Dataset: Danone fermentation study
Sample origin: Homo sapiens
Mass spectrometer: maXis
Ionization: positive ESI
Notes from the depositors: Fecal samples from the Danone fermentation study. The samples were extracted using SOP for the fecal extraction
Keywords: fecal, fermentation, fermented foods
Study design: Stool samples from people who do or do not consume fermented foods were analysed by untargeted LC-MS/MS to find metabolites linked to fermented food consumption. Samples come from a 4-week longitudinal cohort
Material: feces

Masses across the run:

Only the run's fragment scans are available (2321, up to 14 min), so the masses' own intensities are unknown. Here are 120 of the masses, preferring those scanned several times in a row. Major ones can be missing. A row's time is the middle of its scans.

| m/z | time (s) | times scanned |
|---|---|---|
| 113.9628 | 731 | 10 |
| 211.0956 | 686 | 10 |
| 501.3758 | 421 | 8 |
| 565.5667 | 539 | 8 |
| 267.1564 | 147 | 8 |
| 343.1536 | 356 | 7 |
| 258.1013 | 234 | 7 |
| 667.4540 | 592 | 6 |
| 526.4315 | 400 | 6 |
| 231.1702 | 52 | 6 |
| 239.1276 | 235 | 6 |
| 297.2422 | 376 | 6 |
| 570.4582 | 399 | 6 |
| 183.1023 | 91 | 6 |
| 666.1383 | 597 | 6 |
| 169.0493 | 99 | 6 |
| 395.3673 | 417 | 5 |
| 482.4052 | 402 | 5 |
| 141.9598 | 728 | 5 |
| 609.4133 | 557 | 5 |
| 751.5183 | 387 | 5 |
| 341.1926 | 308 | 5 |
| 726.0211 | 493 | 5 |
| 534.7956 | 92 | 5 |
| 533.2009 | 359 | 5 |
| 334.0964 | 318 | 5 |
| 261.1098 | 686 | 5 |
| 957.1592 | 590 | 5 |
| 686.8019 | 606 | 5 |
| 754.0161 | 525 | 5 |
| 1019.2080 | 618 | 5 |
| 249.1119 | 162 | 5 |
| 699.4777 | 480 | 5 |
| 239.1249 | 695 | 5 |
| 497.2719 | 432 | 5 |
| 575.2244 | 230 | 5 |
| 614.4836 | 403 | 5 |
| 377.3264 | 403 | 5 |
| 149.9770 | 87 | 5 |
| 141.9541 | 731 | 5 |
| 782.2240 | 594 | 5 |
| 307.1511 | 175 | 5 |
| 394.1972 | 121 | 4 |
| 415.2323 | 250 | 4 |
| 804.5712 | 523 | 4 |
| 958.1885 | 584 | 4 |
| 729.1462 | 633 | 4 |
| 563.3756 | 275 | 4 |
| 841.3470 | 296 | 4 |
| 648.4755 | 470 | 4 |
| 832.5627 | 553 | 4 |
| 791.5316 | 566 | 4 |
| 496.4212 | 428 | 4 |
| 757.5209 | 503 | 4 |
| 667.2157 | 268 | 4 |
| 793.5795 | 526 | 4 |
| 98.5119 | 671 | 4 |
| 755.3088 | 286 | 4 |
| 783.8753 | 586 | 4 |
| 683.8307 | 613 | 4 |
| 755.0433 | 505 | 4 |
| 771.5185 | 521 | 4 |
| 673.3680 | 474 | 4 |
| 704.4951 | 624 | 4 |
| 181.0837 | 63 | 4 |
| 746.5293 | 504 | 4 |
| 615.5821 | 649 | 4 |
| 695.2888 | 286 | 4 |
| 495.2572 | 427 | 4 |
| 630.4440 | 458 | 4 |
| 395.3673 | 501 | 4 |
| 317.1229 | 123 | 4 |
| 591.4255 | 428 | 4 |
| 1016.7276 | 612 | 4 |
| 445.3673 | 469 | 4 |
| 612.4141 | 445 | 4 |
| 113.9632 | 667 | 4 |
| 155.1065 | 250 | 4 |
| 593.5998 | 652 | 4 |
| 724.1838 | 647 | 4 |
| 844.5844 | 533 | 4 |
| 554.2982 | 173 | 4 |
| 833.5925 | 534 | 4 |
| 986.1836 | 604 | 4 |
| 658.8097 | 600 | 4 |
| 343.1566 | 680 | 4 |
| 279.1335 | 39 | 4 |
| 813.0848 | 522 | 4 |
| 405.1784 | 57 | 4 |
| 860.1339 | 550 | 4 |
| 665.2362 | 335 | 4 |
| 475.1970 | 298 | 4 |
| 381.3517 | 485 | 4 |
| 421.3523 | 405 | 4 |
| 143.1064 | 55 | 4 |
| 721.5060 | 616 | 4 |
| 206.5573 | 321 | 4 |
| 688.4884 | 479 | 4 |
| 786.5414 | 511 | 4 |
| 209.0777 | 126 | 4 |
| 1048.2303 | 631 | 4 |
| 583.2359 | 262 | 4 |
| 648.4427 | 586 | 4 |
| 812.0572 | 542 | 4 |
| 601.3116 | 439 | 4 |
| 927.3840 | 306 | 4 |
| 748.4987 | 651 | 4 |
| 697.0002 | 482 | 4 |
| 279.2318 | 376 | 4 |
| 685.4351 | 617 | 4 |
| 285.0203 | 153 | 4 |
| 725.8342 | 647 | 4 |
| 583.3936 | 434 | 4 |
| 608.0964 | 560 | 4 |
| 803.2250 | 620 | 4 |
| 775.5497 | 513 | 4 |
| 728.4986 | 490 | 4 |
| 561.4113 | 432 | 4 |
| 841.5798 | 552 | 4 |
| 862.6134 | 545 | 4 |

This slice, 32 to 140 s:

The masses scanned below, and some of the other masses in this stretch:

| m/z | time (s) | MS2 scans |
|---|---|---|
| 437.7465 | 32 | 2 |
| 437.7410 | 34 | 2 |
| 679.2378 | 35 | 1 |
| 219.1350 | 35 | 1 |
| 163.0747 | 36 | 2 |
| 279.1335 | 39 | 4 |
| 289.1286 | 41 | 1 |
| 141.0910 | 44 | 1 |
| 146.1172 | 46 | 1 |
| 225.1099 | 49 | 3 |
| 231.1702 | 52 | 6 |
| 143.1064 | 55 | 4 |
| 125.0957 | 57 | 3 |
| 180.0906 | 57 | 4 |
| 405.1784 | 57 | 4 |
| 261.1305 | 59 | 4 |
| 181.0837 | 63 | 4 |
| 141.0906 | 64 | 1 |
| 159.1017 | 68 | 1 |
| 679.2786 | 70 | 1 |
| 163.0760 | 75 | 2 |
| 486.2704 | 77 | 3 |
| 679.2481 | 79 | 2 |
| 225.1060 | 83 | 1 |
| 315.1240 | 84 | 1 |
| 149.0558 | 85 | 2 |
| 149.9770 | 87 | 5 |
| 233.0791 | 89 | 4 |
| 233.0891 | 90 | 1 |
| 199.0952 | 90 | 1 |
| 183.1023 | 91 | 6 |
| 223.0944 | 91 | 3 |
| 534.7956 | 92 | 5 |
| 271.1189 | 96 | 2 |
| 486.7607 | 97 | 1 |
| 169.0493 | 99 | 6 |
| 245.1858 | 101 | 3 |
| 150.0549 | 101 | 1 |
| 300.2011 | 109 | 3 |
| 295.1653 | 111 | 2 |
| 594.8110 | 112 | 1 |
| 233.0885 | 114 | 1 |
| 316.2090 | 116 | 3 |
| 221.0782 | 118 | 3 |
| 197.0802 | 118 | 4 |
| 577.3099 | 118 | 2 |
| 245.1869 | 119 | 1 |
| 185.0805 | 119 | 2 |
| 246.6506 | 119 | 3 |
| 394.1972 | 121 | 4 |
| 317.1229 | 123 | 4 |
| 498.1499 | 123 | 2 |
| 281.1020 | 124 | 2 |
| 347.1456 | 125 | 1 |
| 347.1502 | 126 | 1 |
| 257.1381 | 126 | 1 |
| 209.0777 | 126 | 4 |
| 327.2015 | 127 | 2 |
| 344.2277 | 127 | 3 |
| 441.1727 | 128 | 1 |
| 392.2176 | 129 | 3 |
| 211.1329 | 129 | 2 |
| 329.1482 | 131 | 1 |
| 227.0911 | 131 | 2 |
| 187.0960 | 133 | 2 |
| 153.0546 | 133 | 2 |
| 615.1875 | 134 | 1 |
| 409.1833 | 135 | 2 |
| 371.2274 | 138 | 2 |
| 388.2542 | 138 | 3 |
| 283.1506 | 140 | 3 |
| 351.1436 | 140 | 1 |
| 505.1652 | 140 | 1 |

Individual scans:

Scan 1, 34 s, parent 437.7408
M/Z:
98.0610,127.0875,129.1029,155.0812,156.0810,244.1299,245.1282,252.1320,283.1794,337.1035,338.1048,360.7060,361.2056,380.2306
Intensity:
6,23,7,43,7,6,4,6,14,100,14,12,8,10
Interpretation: By mass alone: 156.0810 C11H10N+, 129.1029 C6H13N2O+.

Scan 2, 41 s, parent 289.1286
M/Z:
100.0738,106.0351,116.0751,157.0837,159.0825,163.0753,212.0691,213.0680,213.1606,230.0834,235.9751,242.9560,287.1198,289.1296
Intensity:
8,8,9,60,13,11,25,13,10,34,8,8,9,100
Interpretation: No annotation.

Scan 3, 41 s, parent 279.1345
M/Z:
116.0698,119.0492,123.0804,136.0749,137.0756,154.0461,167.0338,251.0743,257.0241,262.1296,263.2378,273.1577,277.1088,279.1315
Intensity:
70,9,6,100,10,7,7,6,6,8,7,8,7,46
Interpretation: [M+H]+ of C14H18N2O4; probably tyrosyl-proline, NC(Cc1ccc(O)cc1)C(=O)N1CCCC1C(=O)O or a near isomer. Likely class: Carboxylic acids and derivatives.
Fragment ions: 116.0698 = C5H10NO2+; 119.0492 = C8H7O+; 123.0804 = C8H11O+; 136.0749 = C8H10NO+; 167.0338 = C8H7O4+; 279.1315 = C14H19N2O4+ (precursor)

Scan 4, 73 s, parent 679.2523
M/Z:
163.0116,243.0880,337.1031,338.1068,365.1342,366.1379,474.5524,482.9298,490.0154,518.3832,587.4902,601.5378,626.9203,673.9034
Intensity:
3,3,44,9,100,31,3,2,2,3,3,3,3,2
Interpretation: Formula candidates: C26H44N2NaO17+, score 0.09.

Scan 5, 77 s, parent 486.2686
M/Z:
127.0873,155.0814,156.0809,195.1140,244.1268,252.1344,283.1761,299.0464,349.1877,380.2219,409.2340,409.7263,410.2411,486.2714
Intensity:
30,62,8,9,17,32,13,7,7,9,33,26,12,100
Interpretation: By mass alone: 156.0809 C11H10N+, 155.0814 C7H11N2O2+, 127.0873 C6H11N2O+.

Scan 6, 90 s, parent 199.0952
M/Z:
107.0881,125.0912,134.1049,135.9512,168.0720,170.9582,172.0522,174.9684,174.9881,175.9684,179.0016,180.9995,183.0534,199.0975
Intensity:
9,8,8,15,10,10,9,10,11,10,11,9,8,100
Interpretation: Tentative composition C10H15O4+. A better scan would help confirm this.

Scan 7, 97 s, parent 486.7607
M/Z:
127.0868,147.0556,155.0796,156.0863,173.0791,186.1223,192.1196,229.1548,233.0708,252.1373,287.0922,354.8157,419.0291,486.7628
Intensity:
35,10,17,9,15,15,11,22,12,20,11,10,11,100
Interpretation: By mass alone: 127.0868 C6H11N2O+.

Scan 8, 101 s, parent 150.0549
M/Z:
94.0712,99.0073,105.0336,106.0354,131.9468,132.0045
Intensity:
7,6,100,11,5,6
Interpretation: Tentative composition C8H8NO2+. A better scan would help confirm this.
Fragment ions: 105.0336 = C7H5O+ (loss of CH3NO)

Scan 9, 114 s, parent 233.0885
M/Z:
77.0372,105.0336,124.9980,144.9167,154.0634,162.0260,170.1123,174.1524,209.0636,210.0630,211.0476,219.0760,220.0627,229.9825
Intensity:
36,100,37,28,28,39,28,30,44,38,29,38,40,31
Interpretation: Unknown.

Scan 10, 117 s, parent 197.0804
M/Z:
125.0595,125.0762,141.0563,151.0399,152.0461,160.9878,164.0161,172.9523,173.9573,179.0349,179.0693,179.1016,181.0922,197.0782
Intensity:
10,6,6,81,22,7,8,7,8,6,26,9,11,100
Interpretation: Losses from the precursor: H2O to 179.0693.

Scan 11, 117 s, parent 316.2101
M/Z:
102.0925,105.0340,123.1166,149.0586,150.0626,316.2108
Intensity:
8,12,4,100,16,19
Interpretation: Tentative composition C16H30NO5+. A better scan would help confirm this.
Fragment ions: 105.0340 = C7H5O+; 123.1166 = C9H15+; 149.0586 = C9H9O2+; 316.2108 = C16H30NO5+ (precursor)

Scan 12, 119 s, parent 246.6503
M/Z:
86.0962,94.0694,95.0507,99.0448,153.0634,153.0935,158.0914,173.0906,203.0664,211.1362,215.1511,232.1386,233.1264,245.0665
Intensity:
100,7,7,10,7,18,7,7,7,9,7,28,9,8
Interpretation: Not annotated.

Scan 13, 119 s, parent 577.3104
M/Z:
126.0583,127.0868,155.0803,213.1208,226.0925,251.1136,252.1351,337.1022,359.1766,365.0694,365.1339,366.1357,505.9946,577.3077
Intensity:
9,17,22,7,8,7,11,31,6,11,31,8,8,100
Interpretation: By mass alone: 127.0868 C6H11N2O+.

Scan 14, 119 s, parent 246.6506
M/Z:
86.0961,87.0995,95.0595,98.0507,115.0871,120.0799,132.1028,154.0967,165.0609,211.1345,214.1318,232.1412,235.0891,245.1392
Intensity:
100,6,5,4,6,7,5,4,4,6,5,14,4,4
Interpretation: Not annotated.

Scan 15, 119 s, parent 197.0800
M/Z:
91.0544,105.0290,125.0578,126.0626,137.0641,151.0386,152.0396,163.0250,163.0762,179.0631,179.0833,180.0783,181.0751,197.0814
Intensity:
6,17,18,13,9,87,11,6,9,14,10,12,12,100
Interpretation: Composition C10H13O4+; not identified further. A better scan would help confirm this.

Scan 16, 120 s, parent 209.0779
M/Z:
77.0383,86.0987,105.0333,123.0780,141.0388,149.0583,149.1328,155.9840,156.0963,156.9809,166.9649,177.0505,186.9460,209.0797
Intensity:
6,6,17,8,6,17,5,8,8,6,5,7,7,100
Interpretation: Composition C9H14NaO4+; not identified further. A better scan would help confirm this.

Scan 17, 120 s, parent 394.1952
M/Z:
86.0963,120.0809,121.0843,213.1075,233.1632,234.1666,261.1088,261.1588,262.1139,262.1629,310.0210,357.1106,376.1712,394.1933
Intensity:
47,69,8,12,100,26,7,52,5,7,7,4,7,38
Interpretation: Ion C19H28N3O6+, likely [M+H]+ of C19H27N3O6; structure open. Likely class: Carboxylic acids and derivatives. A better scan would help confirm this.
Fragment ions: 86.0963 = C5H12N+; 120.0809 = C8H10N+; 213.1075 = C6H17N2O6+; 233.1632 = C14H21N2O+; 261.1088 = C10H17N2O6+; 261.1588 = C15H21N2O2+; 394.1933 = C19H28N3O6+ (precursor)
Possible structures for C19H27N3O6 [M+H]+ (probability): Ile-Phe-Asp, CCC(C)C(N)C(=O)NC(Cc1ccccc1)C(=O)NC(CC(=O)O)C(=O)O, p=46%; Leu-Phe-Asp, CC(C)CC(N)C(=O)NC(Cc1ccccc1)C(=O)NC(CC(=O)O)C(=O)O, p=8%; something else, p=46%

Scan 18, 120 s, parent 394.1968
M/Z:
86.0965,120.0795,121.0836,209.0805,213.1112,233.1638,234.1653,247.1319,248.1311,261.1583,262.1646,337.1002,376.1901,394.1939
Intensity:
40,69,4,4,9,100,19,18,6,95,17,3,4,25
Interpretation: Ion C19H28N3O6+, likely [M+H]+ of C19H27N3O6; structure open. A better scan would help confirm this.
Fragment ions: 86.0965 = C5H12N+; 209.0805 = C11H13O4+; 213.1112 = C11H17O4+; 233.1638 = C14H21N2O+; 247.1319 = C15H19O3+; 261.1583 = C15H21N2O2+; 394.1939 = C19H28N3O6+ (precursor)
Possible structures for C19H27N3O6 [M+H]+ (probability): Leu-Phe-Asp, CC(C)CC(N)C(=O)NC(Cc1ccccc1)C(=O)NC(CC(=O)O)C(=O)O, p=14%; Phe-Ile-Asp, CCC(C)C(NC(=O)C(N)Cc1ccccc1)C(=O)NC(CC(=O)O)C(=O)O, p=10%; Phe-Leu-Asp, CC(C)CC(NC(=O)C(N)Cc1ccccc1)C(=O)NC(CC(=O)O)C(=O)O, p=10%; Ile-Phe-Asp, CCC(C)C(N)C(=O)NC(Cc1ccccc1)C(=O)NC(CC(=O)O)C(=O)O, p=3%; Asp-Leu-Phe, CC(C)CC(NC(=O)C(N)CC(=O)O)C(=O)NC(Cc1ccccc1)C(=O)O, p=3%; something else, p=60%

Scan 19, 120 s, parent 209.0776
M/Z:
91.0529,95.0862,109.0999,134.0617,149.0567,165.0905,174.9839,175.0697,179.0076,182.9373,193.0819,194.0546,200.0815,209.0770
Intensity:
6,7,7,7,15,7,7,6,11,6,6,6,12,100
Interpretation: Composition C9H14NaO4+; not identified further. A better scan would help confirm this.

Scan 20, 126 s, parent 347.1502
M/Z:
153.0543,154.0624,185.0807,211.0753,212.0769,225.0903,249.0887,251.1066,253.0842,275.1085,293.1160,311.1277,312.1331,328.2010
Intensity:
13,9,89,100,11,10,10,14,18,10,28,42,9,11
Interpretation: Tentative composition C19H23O6+.
Fragment ions: 153.0543 = C8H9O3+; 185.0807 = C9H13O4+; 211.0753 = C14H11O2+; 225.0903 = C15H13O2+; 251.1066 = C17H15O2+; 253.0842 = C16H13O3+; 293.1160 = C19H17O3+ (loss of 3 H2O); 311.1277 = C19H19O4+ (loss of 2 H2O)

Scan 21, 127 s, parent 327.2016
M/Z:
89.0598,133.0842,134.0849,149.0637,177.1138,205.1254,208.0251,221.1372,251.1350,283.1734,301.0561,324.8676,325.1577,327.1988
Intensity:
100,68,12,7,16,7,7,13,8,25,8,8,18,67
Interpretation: heptaethylene glycol, OCCOCCOCCOCCOCCOCCOCCO; C14H30O8, [M+H]+. No standard was run. Likely class: Organooxygen compounds.
Fragment ions: 89.0598 = C4H9O2+ (*CCOCCO); 221.1372 = C10H21O5+ (*CCOCCOCCOCCOCCO); 283.1734 = C12H27O7+ (loss of C2H4O); 327.1988 = C14H31O8+ (precursor)
Possible structures for C14H30O8 [M+H]+ (probability): heptaethylene glycol, OCCOCCOCCOCCOCCOCCOCCO, p=100%; something else, p=0%

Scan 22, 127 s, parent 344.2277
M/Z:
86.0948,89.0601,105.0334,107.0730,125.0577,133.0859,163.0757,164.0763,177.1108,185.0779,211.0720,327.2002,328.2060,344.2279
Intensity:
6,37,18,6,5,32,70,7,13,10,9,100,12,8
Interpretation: Elutes with scan 21, and the two masses fit one molecule, C14H30O8, as [M+H]+ there and [M+NH4]+ here. Likely heptaethylene glycol, OCCOCCOCCOCCOCCOCCOCCO (C14H30O8, [M+NH4]+). Likely class: Organooxygen compounds.
Fragment ions: 89.0601 = C4H9O2+ (*CCOCCO); 105.0334 = C7H5O+; 133.0859 = C6H13O3+ (*CCOCCOCCO); 163.0757 = C10H11O2+; 327.2002 = C14H31O8+ (loss of NH3); 344.2279 = C14H34NO8+ (precursor)
Possible structures for C14H30O8 [M+NH4]+ (probability): heptaethylene glycol, OCCOCCOCCOCCOCCOCCOCCO, p=90%; something else, p=10%

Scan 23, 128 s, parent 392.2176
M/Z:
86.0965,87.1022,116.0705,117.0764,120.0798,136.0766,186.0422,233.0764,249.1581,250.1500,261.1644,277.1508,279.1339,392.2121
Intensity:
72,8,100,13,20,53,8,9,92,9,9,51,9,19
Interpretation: Ion C20H30N3O5+, likely [M+H]+ of C20H29N3O5; structure open. Likely class: Carboxylic acids and derivatives.
Fragment ions: 86.0965 = C5H12N+; 116.0705 = C5H10NO2+; 120.0798 = C8H10N+; 249.1581 = C14H21N2O2+; 279.1339 = C14H19N2O4+
Possible structures for C20H29N3O5 [M+H]+ (probability): Leu-Tyr-Pro, CC(C)CC(N)C(=O)NC(Cc1ccc(O)cc1)C(=O)N1CCCC1C(=O)O, p=15%; Ile-Tyr-Pro, CCC(C)C(N)C(=O)NC(Cc1ccc(O)cc1)C(=O)N1CCCC1C(=O)O, p=12%; Tyr-Leu-Pro, CC(C)CC(NC(=O)C(N)Cc1ccc(O)cc1)C(=O)N1CCCC1C(=O)O, p=8%; something else, p=65%

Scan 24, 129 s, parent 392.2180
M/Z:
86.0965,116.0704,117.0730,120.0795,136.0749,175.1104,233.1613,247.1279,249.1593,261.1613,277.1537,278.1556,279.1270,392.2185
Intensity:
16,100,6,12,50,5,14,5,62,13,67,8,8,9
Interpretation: Ion C20H30N3O5+, likely [M+H]+ of C20H29N3O5; structure open. Likely class: Carboxylic acids and derivatives.
Fragment ions: 86.0965 = C5H12N+; 116.0704 = C5H10NO2+; 136.0749 = C8H10NO+; 247.1279 = C10H19N2O5+; 249.1593 = C14H21N2O2+; 277.1537 = C15H21N2O3+; 392.2185 = C20H30N3O5+ (precursor)
Possible structures for C20H29N3O5 [M+H]+ (probability): Leu-Tyr-Pro, CC(C)CC(N)C(=O)NC(Cc1ccc(O)cc1)C(=O)N1CCCC1C(=O)O, p=20%; Ile-Tyr-Pro, CCC(C)C(N)C(=O)NC(Cc1ccc(O)cc1)C(=O)N1CCCC1C(=O)O, p=11%; something else, p=69%

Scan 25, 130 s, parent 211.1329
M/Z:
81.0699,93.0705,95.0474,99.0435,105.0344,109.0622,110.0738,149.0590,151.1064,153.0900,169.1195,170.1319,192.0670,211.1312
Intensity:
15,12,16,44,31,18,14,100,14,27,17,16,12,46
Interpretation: Ion C12H19O3+, likely [M+H]+ of C12H18O3; structure open. A better scan would help confirm this.
Fragment ions: 81.0699 = C6H9+; 93.0705 = C7H9+; 99.0435 = C5H7O2+; 149.0590 = C9H9O2+; 153.0900 = C9H13O2+ (loss of C3H6O); 211.1312 = C12H19O3+ (precursor)

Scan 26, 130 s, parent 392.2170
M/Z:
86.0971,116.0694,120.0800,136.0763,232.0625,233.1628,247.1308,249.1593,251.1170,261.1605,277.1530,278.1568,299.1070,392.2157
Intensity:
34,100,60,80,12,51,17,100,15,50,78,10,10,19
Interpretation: Composition C20H30N3O5+; not identified further. Likely class: Carboxylic acids and derivatives. A better scan would help confirm this.
Fragment ions: 86.0971 = C5H12N+; 120.0800 = C8H10N+; 136.0763 = C8H10NO+; 247.1308 = C13H17N3O2+•; 249.1593 = C14H21N2O2+; 261.1605 = C15H21N2O2+; 277.1530 = C15H21N2O3+; 392.2157 = C20H30N3O5+ (precursor)

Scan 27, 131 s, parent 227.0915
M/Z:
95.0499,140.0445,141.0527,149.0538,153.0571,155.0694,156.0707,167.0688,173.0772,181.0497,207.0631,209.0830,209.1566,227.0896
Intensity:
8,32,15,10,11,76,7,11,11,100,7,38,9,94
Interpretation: Ion C11H15O5+, likely [M+H]+ of C11H14O5; structure open.
Fragment ions: 95.0499 = C6H7O+; 155.0694 = C8H11O3+ (loss of C3H4O2); 181.0497 = C9H9O4+ (loss of C2H6O); 227.0896 = C11H15O5+ (precursor)
Possible structures for C11H14O5 [M+H]+ (probability): COc1cc(C(=O)CCO)cc(OC)c1O, p=28%; something else, p=72%

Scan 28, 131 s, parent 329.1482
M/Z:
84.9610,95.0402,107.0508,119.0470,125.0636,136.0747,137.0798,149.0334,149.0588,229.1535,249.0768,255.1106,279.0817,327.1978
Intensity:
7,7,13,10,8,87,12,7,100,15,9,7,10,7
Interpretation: Ion C18H21N2O4+, likely [M+H]+ of C18H20N2O4; structure open.
Fragment ions: 136.0747 = C8H10NO+; 149.0334 = C7H5N2O2+; 149.0588 = C9H9O2+
Possible structures for C18H20N2O4 [M+H]+ (probability): Tyr-Phe, NC(Cc1ccc(O)cc1)C(=O)NC(Cc1ccccc1)C(=O)O, p=18%; something else, p=82%

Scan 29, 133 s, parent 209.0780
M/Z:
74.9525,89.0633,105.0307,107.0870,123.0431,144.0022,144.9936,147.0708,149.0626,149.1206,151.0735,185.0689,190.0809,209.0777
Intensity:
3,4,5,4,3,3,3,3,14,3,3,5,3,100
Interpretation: Tentative composition C9H14NaO4+. A better scan would help confirm this.

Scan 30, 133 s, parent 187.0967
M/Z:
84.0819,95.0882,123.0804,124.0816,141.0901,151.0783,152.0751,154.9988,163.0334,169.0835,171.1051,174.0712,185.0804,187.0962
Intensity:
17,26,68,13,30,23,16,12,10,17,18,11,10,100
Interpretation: Losses from the precursor: CH2O2 to 141.0901, CH2O2 + H2O to 123.0804. By mass alone: 123.0804 C8H11O+.

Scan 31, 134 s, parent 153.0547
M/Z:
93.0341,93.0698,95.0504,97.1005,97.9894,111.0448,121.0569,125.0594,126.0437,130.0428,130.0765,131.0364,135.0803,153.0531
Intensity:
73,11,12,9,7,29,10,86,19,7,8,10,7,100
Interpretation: Ion C8H9O3+, likely [M+H]+ of C8H8O3; structure open. A better scan would help confirm this.
Fragment ions: 93.0341 = C6H5O+ (loss of C2H4O2); 111.0448 = C6H7O2+ (loss of C2H2O); 125.0594 = C7H9O2+ (loss of CO); 153.0531 = C8H9O3+ (precursor)
Possible structures for C8H8O3 [M+H]+ (probability): Vanillin, COc1cc(C=O)ccc1O, p=12%; (6-oxocyclohexa-1,3-dien-1-yl) acetate, CC(=O)OC1=CC=CCC1=O, p=6%; (4-oxocyclohexa-1,5-dien-1-yl) acetate, CC(=O)OC1=CCC(=O)C=C1, p=5%; 3-Methylsalicylic acid, Cc1cccc(C(=O)O)c1O, p=4%; something else, p=73%

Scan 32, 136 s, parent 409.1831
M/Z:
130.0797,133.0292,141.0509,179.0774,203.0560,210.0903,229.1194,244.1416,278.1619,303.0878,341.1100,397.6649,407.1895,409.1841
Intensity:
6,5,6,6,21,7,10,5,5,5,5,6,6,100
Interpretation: Tentative composition C19H30NaO8+. Another ion of the same compound would help confirm this.

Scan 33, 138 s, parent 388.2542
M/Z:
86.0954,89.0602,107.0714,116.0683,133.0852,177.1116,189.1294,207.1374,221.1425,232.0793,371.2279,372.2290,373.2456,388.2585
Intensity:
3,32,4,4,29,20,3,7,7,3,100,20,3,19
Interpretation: Likely Octaethylene glycol, OCCOCCOCCOCCOCCOCCOCCOCCO (C16H34O9, [M+NH4]+). Likely class: Organooxygen compounds.
Fragment ions: 89.0602 = C4H9O2+ (*CCOCCO); 133.0852 = C6H13O3+ (*CCOCCOCCO); 177.1116 = C8H17O4+ (*CCOCCOCCOCCO); 207.1374 = C13H19O2+; 371.2279 = C16H35O9+ (loss of NH3)
Possible structures for C16H34O9 [M+NH4]+ (probability): Octaethylene glycol, OCCOCCOCCOCCOCCOCCOCCOCCO, p=87%; something else, p=13%

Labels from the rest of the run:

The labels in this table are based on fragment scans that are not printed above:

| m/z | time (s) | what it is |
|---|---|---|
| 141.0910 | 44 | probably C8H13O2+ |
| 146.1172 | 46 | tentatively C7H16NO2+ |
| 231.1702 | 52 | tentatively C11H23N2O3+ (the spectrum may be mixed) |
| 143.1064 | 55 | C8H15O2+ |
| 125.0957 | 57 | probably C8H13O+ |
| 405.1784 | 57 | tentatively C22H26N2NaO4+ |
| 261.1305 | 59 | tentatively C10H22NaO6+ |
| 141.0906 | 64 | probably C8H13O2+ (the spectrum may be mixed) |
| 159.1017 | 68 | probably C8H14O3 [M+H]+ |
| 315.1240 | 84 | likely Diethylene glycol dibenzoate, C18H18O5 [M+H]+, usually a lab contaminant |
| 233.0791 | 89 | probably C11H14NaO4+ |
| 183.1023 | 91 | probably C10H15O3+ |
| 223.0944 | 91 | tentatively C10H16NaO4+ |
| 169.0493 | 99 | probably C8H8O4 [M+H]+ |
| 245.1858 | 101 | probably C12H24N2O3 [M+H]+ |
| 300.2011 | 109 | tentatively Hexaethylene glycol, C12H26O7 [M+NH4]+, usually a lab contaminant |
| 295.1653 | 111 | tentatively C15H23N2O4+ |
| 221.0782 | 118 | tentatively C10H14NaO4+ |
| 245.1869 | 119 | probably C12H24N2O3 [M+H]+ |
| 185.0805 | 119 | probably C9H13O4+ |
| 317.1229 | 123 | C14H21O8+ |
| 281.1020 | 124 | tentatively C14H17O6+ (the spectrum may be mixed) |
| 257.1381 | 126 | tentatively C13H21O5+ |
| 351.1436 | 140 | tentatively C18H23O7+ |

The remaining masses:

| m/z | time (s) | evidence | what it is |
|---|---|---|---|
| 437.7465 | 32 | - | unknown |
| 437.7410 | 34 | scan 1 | unknown |
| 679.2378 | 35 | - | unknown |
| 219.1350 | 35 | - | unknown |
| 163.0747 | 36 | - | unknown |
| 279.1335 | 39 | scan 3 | likely tyrosyl-proline or an isomer, C14H18N2O4 [M+H]+ |
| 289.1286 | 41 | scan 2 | unknown |
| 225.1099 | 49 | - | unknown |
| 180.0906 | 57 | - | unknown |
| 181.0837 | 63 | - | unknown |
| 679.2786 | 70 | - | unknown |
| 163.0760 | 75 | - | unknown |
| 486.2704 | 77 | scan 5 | unknown |
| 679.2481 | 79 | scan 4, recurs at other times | unknown (perhaps background, or a peak's tail) |
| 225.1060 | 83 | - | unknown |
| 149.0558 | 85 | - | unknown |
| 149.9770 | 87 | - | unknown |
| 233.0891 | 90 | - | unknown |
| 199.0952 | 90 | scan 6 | tentatively C10H15O4+ |
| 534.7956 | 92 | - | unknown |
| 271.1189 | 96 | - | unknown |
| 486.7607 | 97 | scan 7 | unknown |
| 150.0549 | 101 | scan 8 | tentatively C8H8NO2+ |
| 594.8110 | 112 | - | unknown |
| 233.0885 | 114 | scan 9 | unknown |
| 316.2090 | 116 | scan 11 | tentatively C16H30NO5+ |
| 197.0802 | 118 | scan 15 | probably C10H13O4+ |
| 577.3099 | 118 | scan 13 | unknown |
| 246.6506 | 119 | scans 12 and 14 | unknown |
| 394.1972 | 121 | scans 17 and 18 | probably C19H27N3O6 [M+H]+ |
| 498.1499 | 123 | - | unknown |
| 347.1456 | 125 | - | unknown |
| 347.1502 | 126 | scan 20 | tentatively C19H23O6+ |
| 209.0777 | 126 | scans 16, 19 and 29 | probably C9H14NaO4+ |
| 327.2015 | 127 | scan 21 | heptaethylene glycol, C14H30O8 [M+H]+, usually a lab contaminant |
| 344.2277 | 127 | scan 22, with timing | probably [M+NH4]+ of the molecule that gives 327.2015 (heptaethylene glycol), usually a lab contaminant |
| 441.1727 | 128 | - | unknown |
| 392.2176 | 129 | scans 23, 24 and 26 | probably C20H29N3O5 [M+H]+ |
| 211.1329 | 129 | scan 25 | probably C12H18O3 [M+H]+ |
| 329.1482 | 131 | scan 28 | probably C18H20N2O4 [M+H]+ |
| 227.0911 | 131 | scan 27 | probably C11H14O5 [M+H]+ |
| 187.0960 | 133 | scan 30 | unknown |
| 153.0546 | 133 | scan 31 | probably C8H8O3 [M+H]+ |
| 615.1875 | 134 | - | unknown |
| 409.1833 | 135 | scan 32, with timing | tentatively C19H30NaO8+, though it may just be [M+K]+ of the molecule that gives 388.2542 (likely Octaethylene glycol), usually a lab contaminant |
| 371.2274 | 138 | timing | probably [M+H]+ of the molecule that gives 388.2542 (likely Octaethylene glycol), usually a lab contaminant |
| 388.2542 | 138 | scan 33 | likely Octaethylene glycol, C16H34O9 [M+NH4]+, usually a lab contaminant |
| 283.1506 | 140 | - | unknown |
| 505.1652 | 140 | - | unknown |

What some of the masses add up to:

- At 127 s, 2 masses probably come from one molecule, heptaethylene glycol (C14H30O8), usually a lab contaminant: 327.2015 [M+H]+ and 344.2277 [M+NH4]+.
- At 138 s, 2 masses probably come from one molecule, likely Octaethylene glycol (C16H34O9), usually a lab contaminant: 388.2542 [M+NH4]+ and 371.2274 [M+H]+.